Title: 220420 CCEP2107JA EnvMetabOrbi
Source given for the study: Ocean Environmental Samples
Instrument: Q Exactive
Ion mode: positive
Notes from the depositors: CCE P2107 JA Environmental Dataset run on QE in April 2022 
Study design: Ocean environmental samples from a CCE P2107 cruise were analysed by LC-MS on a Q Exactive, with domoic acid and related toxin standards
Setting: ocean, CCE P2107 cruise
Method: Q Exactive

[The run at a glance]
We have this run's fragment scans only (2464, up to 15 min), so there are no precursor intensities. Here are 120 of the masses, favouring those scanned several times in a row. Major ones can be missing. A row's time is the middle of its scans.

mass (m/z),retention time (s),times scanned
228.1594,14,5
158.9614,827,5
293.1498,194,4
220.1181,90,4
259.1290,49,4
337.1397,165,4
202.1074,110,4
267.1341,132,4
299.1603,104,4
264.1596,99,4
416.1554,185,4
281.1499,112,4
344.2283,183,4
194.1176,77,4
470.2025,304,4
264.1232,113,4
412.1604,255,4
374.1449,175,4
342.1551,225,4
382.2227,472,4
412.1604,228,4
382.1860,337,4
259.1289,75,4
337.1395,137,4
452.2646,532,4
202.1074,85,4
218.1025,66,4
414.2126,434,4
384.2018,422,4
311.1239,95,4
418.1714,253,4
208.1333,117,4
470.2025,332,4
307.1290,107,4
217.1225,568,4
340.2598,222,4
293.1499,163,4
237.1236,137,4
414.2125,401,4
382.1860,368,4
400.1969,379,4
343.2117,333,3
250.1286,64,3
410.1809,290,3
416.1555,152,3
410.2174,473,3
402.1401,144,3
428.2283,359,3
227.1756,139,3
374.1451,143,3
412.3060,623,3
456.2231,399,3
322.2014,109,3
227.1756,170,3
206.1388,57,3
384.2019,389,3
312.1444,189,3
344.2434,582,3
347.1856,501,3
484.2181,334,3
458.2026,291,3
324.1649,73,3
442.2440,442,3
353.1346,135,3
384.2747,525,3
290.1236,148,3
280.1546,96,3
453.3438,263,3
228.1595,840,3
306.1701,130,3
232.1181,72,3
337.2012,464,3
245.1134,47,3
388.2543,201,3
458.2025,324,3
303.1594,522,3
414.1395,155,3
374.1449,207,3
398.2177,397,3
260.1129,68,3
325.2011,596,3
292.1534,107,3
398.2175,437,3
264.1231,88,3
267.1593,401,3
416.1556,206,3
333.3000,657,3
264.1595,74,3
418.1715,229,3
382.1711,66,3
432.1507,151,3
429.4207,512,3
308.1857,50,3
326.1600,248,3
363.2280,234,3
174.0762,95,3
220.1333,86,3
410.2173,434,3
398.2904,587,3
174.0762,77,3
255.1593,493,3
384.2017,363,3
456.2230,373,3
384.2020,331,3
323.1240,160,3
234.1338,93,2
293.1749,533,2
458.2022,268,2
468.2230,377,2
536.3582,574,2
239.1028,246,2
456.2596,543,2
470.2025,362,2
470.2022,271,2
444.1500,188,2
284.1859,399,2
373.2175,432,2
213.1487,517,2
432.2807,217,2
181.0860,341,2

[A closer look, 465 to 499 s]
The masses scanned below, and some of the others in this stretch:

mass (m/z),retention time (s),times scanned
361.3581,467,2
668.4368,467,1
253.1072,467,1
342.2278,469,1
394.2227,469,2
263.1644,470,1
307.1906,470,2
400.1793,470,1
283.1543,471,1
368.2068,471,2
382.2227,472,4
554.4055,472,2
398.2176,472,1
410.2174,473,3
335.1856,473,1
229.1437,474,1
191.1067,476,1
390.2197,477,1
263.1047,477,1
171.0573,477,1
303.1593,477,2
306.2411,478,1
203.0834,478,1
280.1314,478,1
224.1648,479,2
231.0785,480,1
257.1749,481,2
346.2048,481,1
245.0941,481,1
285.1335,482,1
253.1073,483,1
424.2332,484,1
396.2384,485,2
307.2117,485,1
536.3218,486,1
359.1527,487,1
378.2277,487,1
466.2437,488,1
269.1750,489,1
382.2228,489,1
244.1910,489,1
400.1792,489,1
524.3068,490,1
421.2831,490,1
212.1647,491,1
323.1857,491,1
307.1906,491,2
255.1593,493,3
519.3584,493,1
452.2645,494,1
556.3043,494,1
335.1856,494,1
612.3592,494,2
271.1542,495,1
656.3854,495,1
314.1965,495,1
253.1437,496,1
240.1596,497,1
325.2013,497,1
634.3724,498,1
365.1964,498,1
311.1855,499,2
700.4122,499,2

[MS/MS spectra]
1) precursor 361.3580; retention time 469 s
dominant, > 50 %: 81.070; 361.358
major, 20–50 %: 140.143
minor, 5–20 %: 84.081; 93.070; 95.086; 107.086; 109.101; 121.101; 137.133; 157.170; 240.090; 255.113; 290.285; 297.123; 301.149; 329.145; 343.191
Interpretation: Likely formula C24H44N2 ([M+H]+, ion C24H45N2+).
Peaks:
- 361.358 precursor
- 290.285 C20H36N+ (loss of C4H9N)
- 157.170 C9H21N2+
- 140.143 C9H18N+
- 137.133 C10H17+
- 121.101 C9H13+
- 109.101 C8H13+
- 107.086 C8H11+
- 95.086 C7H11+
- 93.070 C7H9+
- 84.081 C5H10N+
- 81.070 C6H9+

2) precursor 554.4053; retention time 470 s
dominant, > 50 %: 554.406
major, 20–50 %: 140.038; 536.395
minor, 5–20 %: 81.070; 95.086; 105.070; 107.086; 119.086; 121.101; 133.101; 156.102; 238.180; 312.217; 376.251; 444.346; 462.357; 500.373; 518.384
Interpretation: Likely formula C31H55NO7 ([M+H]+, ion C31H56NO7+).
Peaks:
- 554.406 precursor
- 536.395 C31H54NO6+ (loss of H2O)
- 518.384 C31H52NO5+ (loss of 2 H2O)
- 500.373 C31H50NO4+ (loss of 3 H2O)
- 462.357 C28H48NO4+ (loss of C3H8O3)
- 312.217 C17H30NO4+
- 238.180 C14H24NO2+
- 156.102 C8H14NO2+
- 121.101 C9H13+
- 119.086 C9H11+
- 107.086 C8H11+
- 105.070 C8H9+
- 95.086 C7H11+
- 81.070 C6H9+

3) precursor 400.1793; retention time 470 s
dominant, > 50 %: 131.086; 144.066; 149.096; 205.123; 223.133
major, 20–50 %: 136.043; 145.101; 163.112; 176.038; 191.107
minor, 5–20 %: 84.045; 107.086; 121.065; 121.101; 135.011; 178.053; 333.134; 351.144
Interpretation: Likely formula C19H29NO6S ([M+H]+, ion C19H30NO6S+).
Peaks:
- 223.133 C13H19O3+
- 205.123 C13H17O2+
- 191.107 C12H15O2+
- 178.053 C6H12NO3S+
- 176.038 C6H10NO3S+
- 163.112 C11H15O+
- 149.096 C10H13O+
- 145.101 C11H13+
- 144.066 C6H10NO3+
- 136.043 C4H10NO2S+
- 135.011 C4H7O3S+
- 131.086 C10H11+
- 121.101 C9H13+
- 121.065 C8H9O+
- 107.086 C8H11+
- 84.045 C4H6NO+

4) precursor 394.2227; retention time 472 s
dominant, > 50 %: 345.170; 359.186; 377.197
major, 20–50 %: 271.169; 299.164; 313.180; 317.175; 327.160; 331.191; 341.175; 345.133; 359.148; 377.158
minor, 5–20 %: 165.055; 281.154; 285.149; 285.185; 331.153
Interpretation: Neutral losses: NH3 to 377.197, H2O + NH3 to 359.186. Candidate ion formulas, none certain: C21H32NO6+, score 0.89. Top candidate: [M+NH4]+ of C21H28O6. Assuming C21H32NO6+: fragments: 377.197 C21H29O6+, 359.186 C21H27O5+, 345.170 C20H25O5+, 341.175 C21H25O4+, 331.191 C20H27O4+, 327.160 C20H23O4+, 317.175 C19H25O4+, 313.180 C20H25O3+, 299.164 C19H23O3+, 285.185 C19H25O2+, 285.149 C18H21O3+, 281.154 C19H21O2+, 271.169 C18H23O2+, 165.055 C9H9O3+.

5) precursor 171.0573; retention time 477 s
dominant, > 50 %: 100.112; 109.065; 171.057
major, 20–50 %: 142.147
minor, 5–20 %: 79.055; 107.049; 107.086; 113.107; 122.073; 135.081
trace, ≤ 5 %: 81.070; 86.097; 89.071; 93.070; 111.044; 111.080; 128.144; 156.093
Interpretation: Neutral losses: HCl to 135.081. Low-mass fragments fit 135.081 C9H11O+, 109.065 C7H9O+, 107.086 C8H11+, 107.049 C7H7O+, 79.055 C6H7+.

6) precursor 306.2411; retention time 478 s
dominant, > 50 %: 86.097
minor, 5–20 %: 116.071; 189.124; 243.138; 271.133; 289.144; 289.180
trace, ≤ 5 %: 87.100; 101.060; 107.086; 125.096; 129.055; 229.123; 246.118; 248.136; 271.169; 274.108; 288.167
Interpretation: Low-mass fragments fit 116.071 C5H10NO2+, 86.097 C5H12N+. Often a marker: 86.097 (leucine or isoleucine immonium); isomers are possible.

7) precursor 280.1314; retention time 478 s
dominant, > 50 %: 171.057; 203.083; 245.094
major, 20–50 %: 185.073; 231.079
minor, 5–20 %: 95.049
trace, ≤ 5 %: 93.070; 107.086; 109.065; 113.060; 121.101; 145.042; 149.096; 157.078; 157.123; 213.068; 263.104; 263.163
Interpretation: Neutral losses: H2O + NH3 to 245.094. Low-mass fragments fit 95.049 C6H7O+. Candidate ion formulas, none certain: C11H23NO5P+, score 0.14.

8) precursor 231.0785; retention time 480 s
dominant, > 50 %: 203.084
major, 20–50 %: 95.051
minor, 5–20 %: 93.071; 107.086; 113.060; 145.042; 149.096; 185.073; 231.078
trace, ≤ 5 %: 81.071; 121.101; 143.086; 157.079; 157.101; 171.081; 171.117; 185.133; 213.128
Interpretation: Neutral losses: CO to 203.084. Low-mass fragments fit 149.096 C10H13O+, 113.060 C6H9O2+, 107.086 C8H11+.

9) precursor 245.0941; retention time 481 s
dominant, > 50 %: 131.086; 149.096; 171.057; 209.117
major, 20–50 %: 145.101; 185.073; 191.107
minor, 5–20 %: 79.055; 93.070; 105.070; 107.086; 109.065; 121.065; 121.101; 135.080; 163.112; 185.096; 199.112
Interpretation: Tentative composition C13H18KO2+. This ion alone may not settle the call.
Peaks:
- 191.107 C12H15O2+ (loss of CH3K)
- 185.073 C11H14K+ (loss of C2H4O2)
- 171.057 C10H12K+ (loss of C3H6O2)
- 163.112 C11H15O+ (loss of C2H3KO)
- 149.096 C10H13O+ (loss of C3H5KO)
- 145.101 C11H13+ (loss of C2H5KO2)
- 135.080 C9H11O+
- 131.086 C10H11+
- 121.101 C9H13+
- 121.065 C8H9O+
- 109.065 C7H9O+
- 107.086 C8H11+
- 105.070 C8H9+
- 93.070 C7H9+
- 79.055 C6H7+

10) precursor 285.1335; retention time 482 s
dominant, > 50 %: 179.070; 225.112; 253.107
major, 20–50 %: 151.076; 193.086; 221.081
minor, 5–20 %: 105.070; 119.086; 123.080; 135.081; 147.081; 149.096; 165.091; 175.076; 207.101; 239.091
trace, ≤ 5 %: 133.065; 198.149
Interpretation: Likely formula C14H20O6 ([M+H]+, ion C14H21O6+).
Peaks:
- 253.107 C13H17O5+ (loss of CH4O)
- 239.091 C12H15O5+ (loss of C2H6O)
- 225.112 C12H17O4+ (loss of C2H4O2)
- 221.081 C12H13O4+
- 207.101 C12H15O3+ (loss of C2H6O3)
- 193.086 C11H13O3+ (loss of C3H8O3)
- 179.070 C10H11O3+
- 175.076 C11H11O2+
- 165.091 C10H13O2+
- 151.076 C9H11O2+
- 149.096 C10H13O+
- 147.081 C10H11O+
- 135.081 C9H11O+
- 133.065 C9H9O+
- 123.080 C8H11O+
- 119.086 C9H11+
- 105.070 C8H9+

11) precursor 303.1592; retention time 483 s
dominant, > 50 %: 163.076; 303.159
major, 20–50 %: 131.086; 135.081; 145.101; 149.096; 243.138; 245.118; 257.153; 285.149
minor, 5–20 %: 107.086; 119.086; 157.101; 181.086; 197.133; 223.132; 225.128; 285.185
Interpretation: Ion formula C18H23O4+; adduct and structure open.
Peaks:
- 303.159 precursor
- 285.149 C18H21O3+ (loss of H2O)
- 257.153 C17H21O2+ (loss of CH2O2)
- 245.118 C15H17O3+ (loss of C3H6O)
- 243.138 C16H19O2+ (loss of C2H4O2)
- 225.128 C16H17O+ (loss of C2H6O3)
- 223.132 C13H19O3+ (loss of C5H4O)
- 197.133 C15H17+
- 181.086 C10H13O3+
- 163.076 C10H11O2+
- 157.101 C12H13+
- 149.096 C10H13O+
- 145.101 C11H13+
- 135.081 C9H11O+
- 131.086 C10H11+
- 119.086 C9H11+
- 107.086 C8H11+

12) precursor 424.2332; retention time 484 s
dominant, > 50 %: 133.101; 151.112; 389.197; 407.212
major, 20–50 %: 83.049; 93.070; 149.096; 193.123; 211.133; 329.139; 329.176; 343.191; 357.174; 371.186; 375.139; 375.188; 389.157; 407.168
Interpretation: Likely formula C22H30O7 ([M+NH4]+, ion C22H34NO7+).
Peaks:
- 389.197 C22H29O6+ (loss of H2O + NH3)
- 371.186 C22H27O5+ (loss of 2 H2O + NH3)
- 343.191 C21H27O4+
- 329.176 C20H25O4+
- 329.139 C19H21O5+
- 211.133 C12H19O3+
- 193.123 C12H17O2+
- 151.112 C10H15O+
- 149.096 C10H13O+
- 93.070 C7H9+
- 83.049 C5H7O+

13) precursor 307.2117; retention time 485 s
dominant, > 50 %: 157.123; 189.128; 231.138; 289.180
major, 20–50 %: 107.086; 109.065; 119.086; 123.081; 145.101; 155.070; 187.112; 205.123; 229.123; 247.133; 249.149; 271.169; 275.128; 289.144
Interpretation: Tentatively 2-[2-[2-(2-hydroxyethoxy)ethoxy]ethoxy]ethyl heptanoate, CCCCCCC(=O)OCCOCCOCCOCCO or a related isomer (C15H30O6, [M+H]+).
Structure candidates for C15H30O6 [M+H]+, most likely first:
- 2-[2-[2-(2-hydroxyethoxy)ethoxy]ethoxy]ethyl heptanoate, CCCCCCC(=O)OCCOCCOCCOCCO, p=37%
- other, p=63%
Peaks:
- 205.123 C13H17O2+
- 189.128 C13H17O+
- 157.123 C9H17O2+
- 155.070 C8H11O3+
- 145.101 C11H13+
- 123.081 C8H11O+
- 119.086 C9H11+
- 109.065 C7H9O+
- 107.086 C8H11+

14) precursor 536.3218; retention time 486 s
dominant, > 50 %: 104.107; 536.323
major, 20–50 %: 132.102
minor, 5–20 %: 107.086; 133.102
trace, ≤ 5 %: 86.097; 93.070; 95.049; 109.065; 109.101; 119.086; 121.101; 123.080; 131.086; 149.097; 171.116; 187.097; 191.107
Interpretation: Candidate ion formulas, none certain: C29H46NO8+, score 0.85. Assuming C29H46NO8+: fragments: 187.097 C9H15O4+, 131.086 C10H11+, 119.086 C9H11+, 107.086 C8H11+, 93.070 C7H9+.

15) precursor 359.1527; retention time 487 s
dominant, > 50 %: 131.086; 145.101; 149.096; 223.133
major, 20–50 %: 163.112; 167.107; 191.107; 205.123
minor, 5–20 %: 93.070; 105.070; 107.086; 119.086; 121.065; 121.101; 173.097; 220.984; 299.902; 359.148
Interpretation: Likely formula C17H26O6S ([M+H]+, ion C17H27O6S+).
Peaks:
- 223.133 C13H19O3+
- 205.123 C13H17O2+
- 191.107 C12H15O2+
- 173.097 C12H13O+
- 167.107 C10H15O2+
- 163.112 C11H15O+
- 149.096 C10H13O+
- 145.101 C11H13+
- 131.086 C10H11+
- 121.101 C9H13+
- 121.065 C8H9O+
- 119.086 C9H11+
- 107.086 C8H11+
- 105.070 C8H9+
- 93.070 C7H9+

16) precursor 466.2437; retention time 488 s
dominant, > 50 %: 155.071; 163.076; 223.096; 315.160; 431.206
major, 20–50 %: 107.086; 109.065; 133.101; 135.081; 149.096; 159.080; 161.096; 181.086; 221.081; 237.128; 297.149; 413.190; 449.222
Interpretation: Likely formula C24H32O8 ([M+NH4]+, ion C24H36NO8+).
Peaks:
- 431.206 C24H31O7+ (loss of H2O + NH3)
- 315.160 C19H23O4+
- 237.128 C17H17O+
- 223.096 C12H15O4+
- 221.081 C12H13O4+
- 181.086 C10H13O3+
- 163.076 C10H11O2+
- 161.096 C11H13O+
- 159.080 C11H11O+
- 155.071 C8H11O3+
- 149.096 C10H13O+
- 135.081 C9H11O+
- 109.065 C7H9O+
- 107.086 C8H11+

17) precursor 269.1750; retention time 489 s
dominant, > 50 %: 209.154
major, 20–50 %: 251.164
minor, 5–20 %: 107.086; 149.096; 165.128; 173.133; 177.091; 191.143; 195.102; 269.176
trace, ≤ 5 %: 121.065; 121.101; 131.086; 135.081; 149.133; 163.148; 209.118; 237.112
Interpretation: Likely formula C15H24O4 ([M+H]+, ion C15H25O4+).
Peaks:
- 269.176 precursor
- 251.164 C15H23O3+ (loss of H2O)
- 209.154 C13H21O2+ (loss of C2H4O2)
- 195.102 C11H15O3+ (loss of C4H10O)
- 191.143 C13H19O+ (loss of C2H6O3)
- 173.133 C13H17+
- 165.128 C11H17O+
- 163.148 C12H19+
- 149.133 C11H17+
- 149.096 C10H13O+
- 135.081 C9H11O+
- 107.086 C8H11+

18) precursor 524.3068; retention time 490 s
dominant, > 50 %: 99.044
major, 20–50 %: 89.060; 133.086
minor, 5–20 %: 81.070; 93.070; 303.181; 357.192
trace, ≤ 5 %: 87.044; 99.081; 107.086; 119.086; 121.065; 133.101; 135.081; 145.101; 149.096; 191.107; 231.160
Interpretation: Likely formula C24H42O11 ([M+NH4]+, ion C24H46NO11+).
Peaks:
- 303.181 C15H27O6+
- 231.160 C12H23O4+
- 99.081 C6H11O+
- 99.044 C5H7O2+
- 93.070 C7H9+
- 89.060 C4H9O2+
- 87.044 C4H7O2+
- 81.070 C6H9+

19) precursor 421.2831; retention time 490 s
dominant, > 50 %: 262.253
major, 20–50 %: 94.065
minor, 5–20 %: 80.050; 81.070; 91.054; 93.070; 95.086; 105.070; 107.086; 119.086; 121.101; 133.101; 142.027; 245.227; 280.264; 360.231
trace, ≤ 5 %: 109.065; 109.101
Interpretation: Likely formula C20H41N2O5P ([M+H]+, ion C20H42N2O5P+).
Structure candidates for C20H41N2O5P [M+H]+, most likely first:
- CCCCCCCCCC=CCCC=CC(O)C(N)COP(=O)(O)OCCN (in silico), p=16%
- other, p=84%
Peaks:
- 360.231 C18H35NO4P+ (loss of C2H7NO)
- 280.264 C18H34NO+
- 262.253 C18H32N+
- 245.227 C18H29+
- 142.027 C2H9NO4P+
- 121.101 C9H13+
- 119.086 C9H11+
- 109.101 C8H13+
- 109.065 C7H9O+
- 107.086 C8H11+
- 105.070 C8H9+
- 95.086 C7H11+
- 94.065 C6H8N+
- 93.070 C7H9+
- 91.054 C7H7+
- 81.070 C6H9+
- 80.050 C5H6N+

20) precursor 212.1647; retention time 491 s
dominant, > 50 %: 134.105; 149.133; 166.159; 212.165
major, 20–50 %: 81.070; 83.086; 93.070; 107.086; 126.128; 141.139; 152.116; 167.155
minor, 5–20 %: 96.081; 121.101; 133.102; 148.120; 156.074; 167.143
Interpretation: Ion formula C12H22NO2+; adduct and structure open.
Peaks:
- 212.165 precursor
- 167.143 C11H19O+ (loss of CH3NO)
- 166.159 C11H20N+ (loss of CH2O2)
- 149.133 C11H17+ (loss of CH5NO2)
- 126.128 C8H16N+ (loss of C4H6O2)
- 121.101 C9H13+ (loss of C3H9NO2)
- 107.086 C8H11+
- 96.081 C6H10N+
- 93.070 C7H9+
- 83.086 C6H11+
- 81.070 C6H9+

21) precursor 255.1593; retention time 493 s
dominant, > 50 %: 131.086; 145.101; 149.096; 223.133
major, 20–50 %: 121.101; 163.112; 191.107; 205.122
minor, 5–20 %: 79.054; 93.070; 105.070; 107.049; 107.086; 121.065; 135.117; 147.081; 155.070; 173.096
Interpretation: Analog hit: 12-hydroxyjasmonic acid | O=C(O)CC1CCC(=O)C1CC=CCCO | [M+H]+ | delta +28.0313 | +C2H4. So [M+H]+ of C14H22O4. The scaffold is a hypothesis.
Peaks:
- 191.107 C12H15O2+
- 173.096 C12H13O+
- 163.112 C11H15O+ (loss of C3H8O3)
- 155.070 C8H11O3+
- 149.096 C10H13O+
- 145.101 C11H13+
- 135.117 C10H15+
- 131.086 C10H11+
- 121.101 C9H13+
- 121.065 C8H9O+
- 107.086 C8H11+
- 107.049 C7H7O+
- 105.070 C8H9+
- 93.070 C7H9+
- 79.054 C6H7+

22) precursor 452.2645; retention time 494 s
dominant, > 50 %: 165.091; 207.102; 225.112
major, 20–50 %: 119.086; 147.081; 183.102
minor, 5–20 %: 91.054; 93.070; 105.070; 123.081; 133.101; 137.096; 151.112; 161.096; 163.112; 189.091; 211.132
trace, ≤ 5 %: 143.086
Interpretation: Likely formula C24H34O7 ([M+NH4]+, ion C24H38NO7+).
Peaks:
- 225.112 C12H17O4+
- 207.102 C12H15O3+
- 189.091 C12H13O2+
- 183.102 C10H15O3+
- 165.091 C10H13O2+
- 163.112 C11H15O+
- 161.096 C11H13O+
- 151.112 C10H15O+
- 147.081 C10H11O+
- 143.086 C11H11+
- 137.096 C9H13O+
- 123.081 C8H11O+
- 119.086 C9H11+
- 105.070 C8H9+
- 93.070 C7H9+
- 91.054 C7H7+

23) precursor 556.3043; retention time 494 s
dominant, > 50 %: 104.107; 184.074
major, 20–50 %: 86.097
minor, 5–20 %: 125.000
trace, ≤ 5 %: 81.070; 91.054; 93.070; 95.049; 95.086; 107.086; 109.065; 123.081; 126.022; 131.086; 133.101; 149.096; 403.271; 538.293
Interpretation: Likely formula C28H46NO8P ([M+H]+, ion C28H47NO8P+).
Peaks:
- 538.293 C28H45NO7P+ (loss of H2O)
- 184.074 C5H15NO4P+
- 125.000 C2H6O4P+
- 104.107 C5H14NO+
- 86.097 C5H12N+

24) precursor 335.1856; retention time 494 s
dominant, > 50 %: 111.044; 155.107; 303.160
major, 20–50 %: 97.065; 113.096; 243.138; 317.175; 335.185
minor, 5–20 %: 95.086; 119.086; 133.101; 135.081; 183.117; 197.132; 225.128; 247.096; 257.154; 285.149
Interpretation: Ion formula C19H27O5+; adduct and structure open.
Peaks:
- 335.185 precursor
- 317.175 C19H25O4+ (loss of H2O)
- 303.160 C18H23O4+ (loss of CH4O)
- 285.149 C18H21O3+
- 257.154 C17H21O2+ (loss of C2H6O3)
- 247.096 C14H15O4+ (loss of C5H12O)
- 243.138 C16H19O2+ (loss of C3H8O3)
- 225.128 C16H17O+
- 197.132 C15H17+
- 183.117 C14H15+
- 155.107 C9H15O2+
- 135.081 C9H11O+
- 119.086 C9H11+
- 113.096 C7H13O+
- 111.044 C6H7O2+
- 97.065 C6H9O+
- 95.086 C7H11+

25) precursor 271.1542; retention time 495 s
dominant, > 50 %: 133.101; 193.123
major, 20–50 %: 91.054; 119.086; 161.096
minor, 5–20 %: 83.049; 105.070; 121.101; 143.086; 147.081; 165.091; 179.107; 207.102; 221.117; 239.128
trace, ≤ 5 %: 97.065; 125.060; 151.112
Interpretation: Ion formula C14H23O5+; adduct and structure open.
Peaks:
- 239.128 C13H19O4+ (loss of CH4O)
- 221.117 C13H17O3+
- 207.102 C12H15O3+
- 193.123 C12H17O2+ (loss of C2H6O3)
- 179.107 C11H15O2+ (loss of C3H8O3)
- 165.091 C10H13O2+
- 161.096 C11H13O+
- 151.112 C10H15O+
- 147.081 C10H11O+
- 143.086 C11H11+
- 125.060 C7H9O2+
- 121.101 C9H13+
- 119.086 C9H11+
- 105.070 C8H9+
- 97.065 C6H9O+
- 91.054 C7H7+
- 83.049 C5H7O+

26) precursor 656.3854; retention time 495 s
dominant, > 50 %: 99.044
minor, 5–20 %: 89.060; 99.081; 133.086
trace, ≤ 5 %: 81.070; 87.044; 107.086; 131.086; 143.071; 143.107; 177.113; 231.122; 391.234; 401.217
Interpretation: Likely formula C30H54O14 ([M+NH4]+, ion C30H58NO14+).
Peaks:
- 143.071 C7H11O3+
- 99.081 C6H11O+
- 99.044 C5H7O2+
- 89.060 C4H9O2+

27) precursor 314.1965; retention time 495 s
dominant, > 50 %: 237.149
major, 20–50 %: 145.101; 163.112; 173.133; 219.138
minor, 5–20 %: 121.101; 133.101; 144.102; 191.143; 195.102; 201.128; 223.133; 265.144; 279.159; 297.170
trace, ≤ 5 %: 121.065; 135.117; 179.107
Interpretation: Ion formula C16H28NO5+; adduct and structure open.
Peaks:
- 297.170 C16H25O5+ (loss of NH3)
- 279.159 C16H23O4+ (loss of H2O + NH3)
- 265.144 C15H21O4+
- 237.149 C14H21O3+ (loss of C2H7NO2)
- 223.133 C13H19O3+ (loss of C3H9NO2)
- 219.138 C14H19O2+
- 201.128 C14H17O+
- 195.102 C11H15O3+
- 191.143 C13H19O+
- 179.107 C11H15O2+
- 173.133 C13H17+
- 163.112 C11H15O+
- 145.101 C11H13+
- 135.117 C10H15+
- 121.101 C9H13+
- 121.065 C8H9O+

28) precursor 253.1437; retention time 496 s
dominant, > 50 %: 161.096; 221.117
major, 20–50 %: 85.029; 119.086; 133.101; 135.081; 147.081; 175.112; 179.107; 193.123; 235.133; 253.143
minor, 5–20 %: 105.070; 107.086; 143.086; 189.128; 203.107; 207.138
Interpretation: Ion formula C14H21O4+; adduct and structure open.
Peaks:
- 253.143 precursor
- 235.133 C14H19O3+ (loss of H2O)
- 221.117 C13H17O3+ (loss of CH4O)
- 207.138 C13H19O2+ (loss of CH2O2)
- 203.107 C13H15O2+
- 193.123 C12H17O2+ (loss of C2H4O2)
- 189.128 C13H17O+ (loss of CH2O2 + H2O)
- 179.107 C11H15O2+ (loss of C3H6O2)
- 175.112 C12H15O+ (loss of C2H6O3)
- 161.096 C11H13O+ (loss of C3H8O3)
- 147.081 C10H11O+
- 143.086 C11H11+
- 135.081 C9H11O+
- 119.086 C9H11+
- 107.086 C8H11+
- 105.070 C8H9+
- 85.029 C4H5O2+

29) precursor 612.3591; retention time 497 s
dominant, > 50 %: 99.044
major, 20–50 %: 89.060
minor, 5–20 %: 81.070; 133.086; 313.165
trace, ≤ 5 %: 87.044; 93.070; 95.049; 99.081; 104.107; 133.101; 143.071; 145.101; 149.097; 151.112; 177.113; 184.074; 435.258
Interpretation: Likely formula C28H50O13 ([M+NH4]+, ion C28H54NO13+).
Peaks:
- 313.165 C16H25O6+
- 177.113 C8H17O4+
- 143.071 C7H11O3+
- 99.081 C6H11O+
- 99.044 C5H7O2+
- 89.060 C4H9O2+
- 87.044 C4H7O2+
- 81.070 C6H9+

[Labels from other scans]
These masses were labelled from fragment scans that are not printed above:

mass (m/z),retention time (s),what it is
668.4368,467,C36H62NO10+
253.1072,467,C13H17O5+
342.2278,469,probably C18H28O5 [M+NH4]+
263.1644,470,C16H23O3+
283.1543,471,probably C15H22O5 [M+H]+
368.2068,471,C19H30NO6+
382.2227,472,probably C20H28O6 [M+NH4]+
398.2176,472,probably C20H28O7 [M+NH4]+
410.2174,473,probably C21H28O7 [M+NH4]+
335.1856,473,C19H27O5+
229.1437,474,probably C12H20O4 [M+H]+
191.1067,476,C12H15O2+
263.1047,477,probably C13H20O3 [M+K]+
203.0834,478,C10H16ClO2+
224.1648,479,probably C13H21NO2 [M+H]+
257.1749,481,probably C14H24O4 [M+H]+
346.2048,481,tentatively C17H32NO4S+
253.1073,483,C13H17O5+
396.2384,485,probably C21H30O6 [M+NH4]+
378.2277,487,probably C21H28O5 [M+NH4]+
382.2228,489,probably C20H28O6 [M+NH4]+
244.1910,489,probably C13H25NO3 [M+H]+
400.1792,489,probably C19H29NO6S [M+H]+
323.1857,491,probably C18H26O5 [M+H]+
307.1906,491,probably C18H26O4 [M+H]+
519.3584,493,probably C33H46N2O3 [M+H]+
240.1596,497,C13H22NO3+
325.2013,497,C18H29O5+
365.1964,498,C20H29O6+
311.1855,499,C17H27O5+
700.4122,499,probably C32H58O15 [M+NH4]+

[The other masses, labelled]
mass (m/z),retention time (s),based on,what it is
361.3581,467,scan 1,probably C24H44N2 [M+H]+
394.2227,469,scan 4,not assigned
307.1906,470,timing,probably [M+H-H2O]+ of the molecule that gives 342.2278 (C18H28O5)
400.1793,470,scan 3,probably C19H29NO6S [M+H]+
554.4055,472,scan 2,probably C31H55NO7 [M+H]+
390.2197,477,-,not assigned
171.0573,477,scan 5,not assigned
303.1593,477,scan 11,C18H23O4+
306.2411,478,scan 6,not assigned
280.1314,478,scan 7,not assigned
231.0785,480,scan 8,not assigned
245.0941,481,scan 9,tentatively C13H18KO2+
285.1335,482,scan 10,probably C14H20O6 [M+H]+
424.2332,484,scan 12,probably C22H30O7 [M+NH4]+
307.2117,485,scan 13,"tentatively 2-[2-[2-(2-hydroxyethoxy)ethoxy]ethoxy]ethyl heptanoate or an isomer, C15H30O6 [M+H]+, usually a lab contaminant"
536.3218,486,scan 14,not assigned
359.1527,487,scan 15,probably C17H26O6S [M+H]+
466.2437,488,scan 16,probably C24H32O8 [M+NH4]+
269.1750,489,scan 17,probably C15H24O4 [M+H]+
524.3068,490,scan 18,probably C24H42O11 [M+NH4]+
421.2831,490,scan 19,probably C20H41N2O5P [M+H]+
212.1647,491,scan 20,C12H22NO2+
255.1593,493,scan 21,probably C14H22O4 [M+H]+
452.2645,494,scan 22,probably C24H34O7 [M+NH4]+
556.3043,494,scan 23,probably C28H46NO8P [M+H]+
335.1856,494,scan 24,C19H27O5+
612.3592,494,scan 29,probably C28H50O13 [M+NH4]+
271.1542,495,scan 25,C14H23O5+
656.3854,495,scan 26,probably C30H54O14 [M+NH4]+
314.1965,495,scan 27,C16H28NO5+
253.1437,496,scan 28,C14H21O4+
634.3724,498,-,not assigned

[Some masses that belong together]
- At 469 s, 2 masses probably come from one molecule, C18H28O5: 342.2278 [M+NH4]+ and 307.1906 [M+H-H2O]+.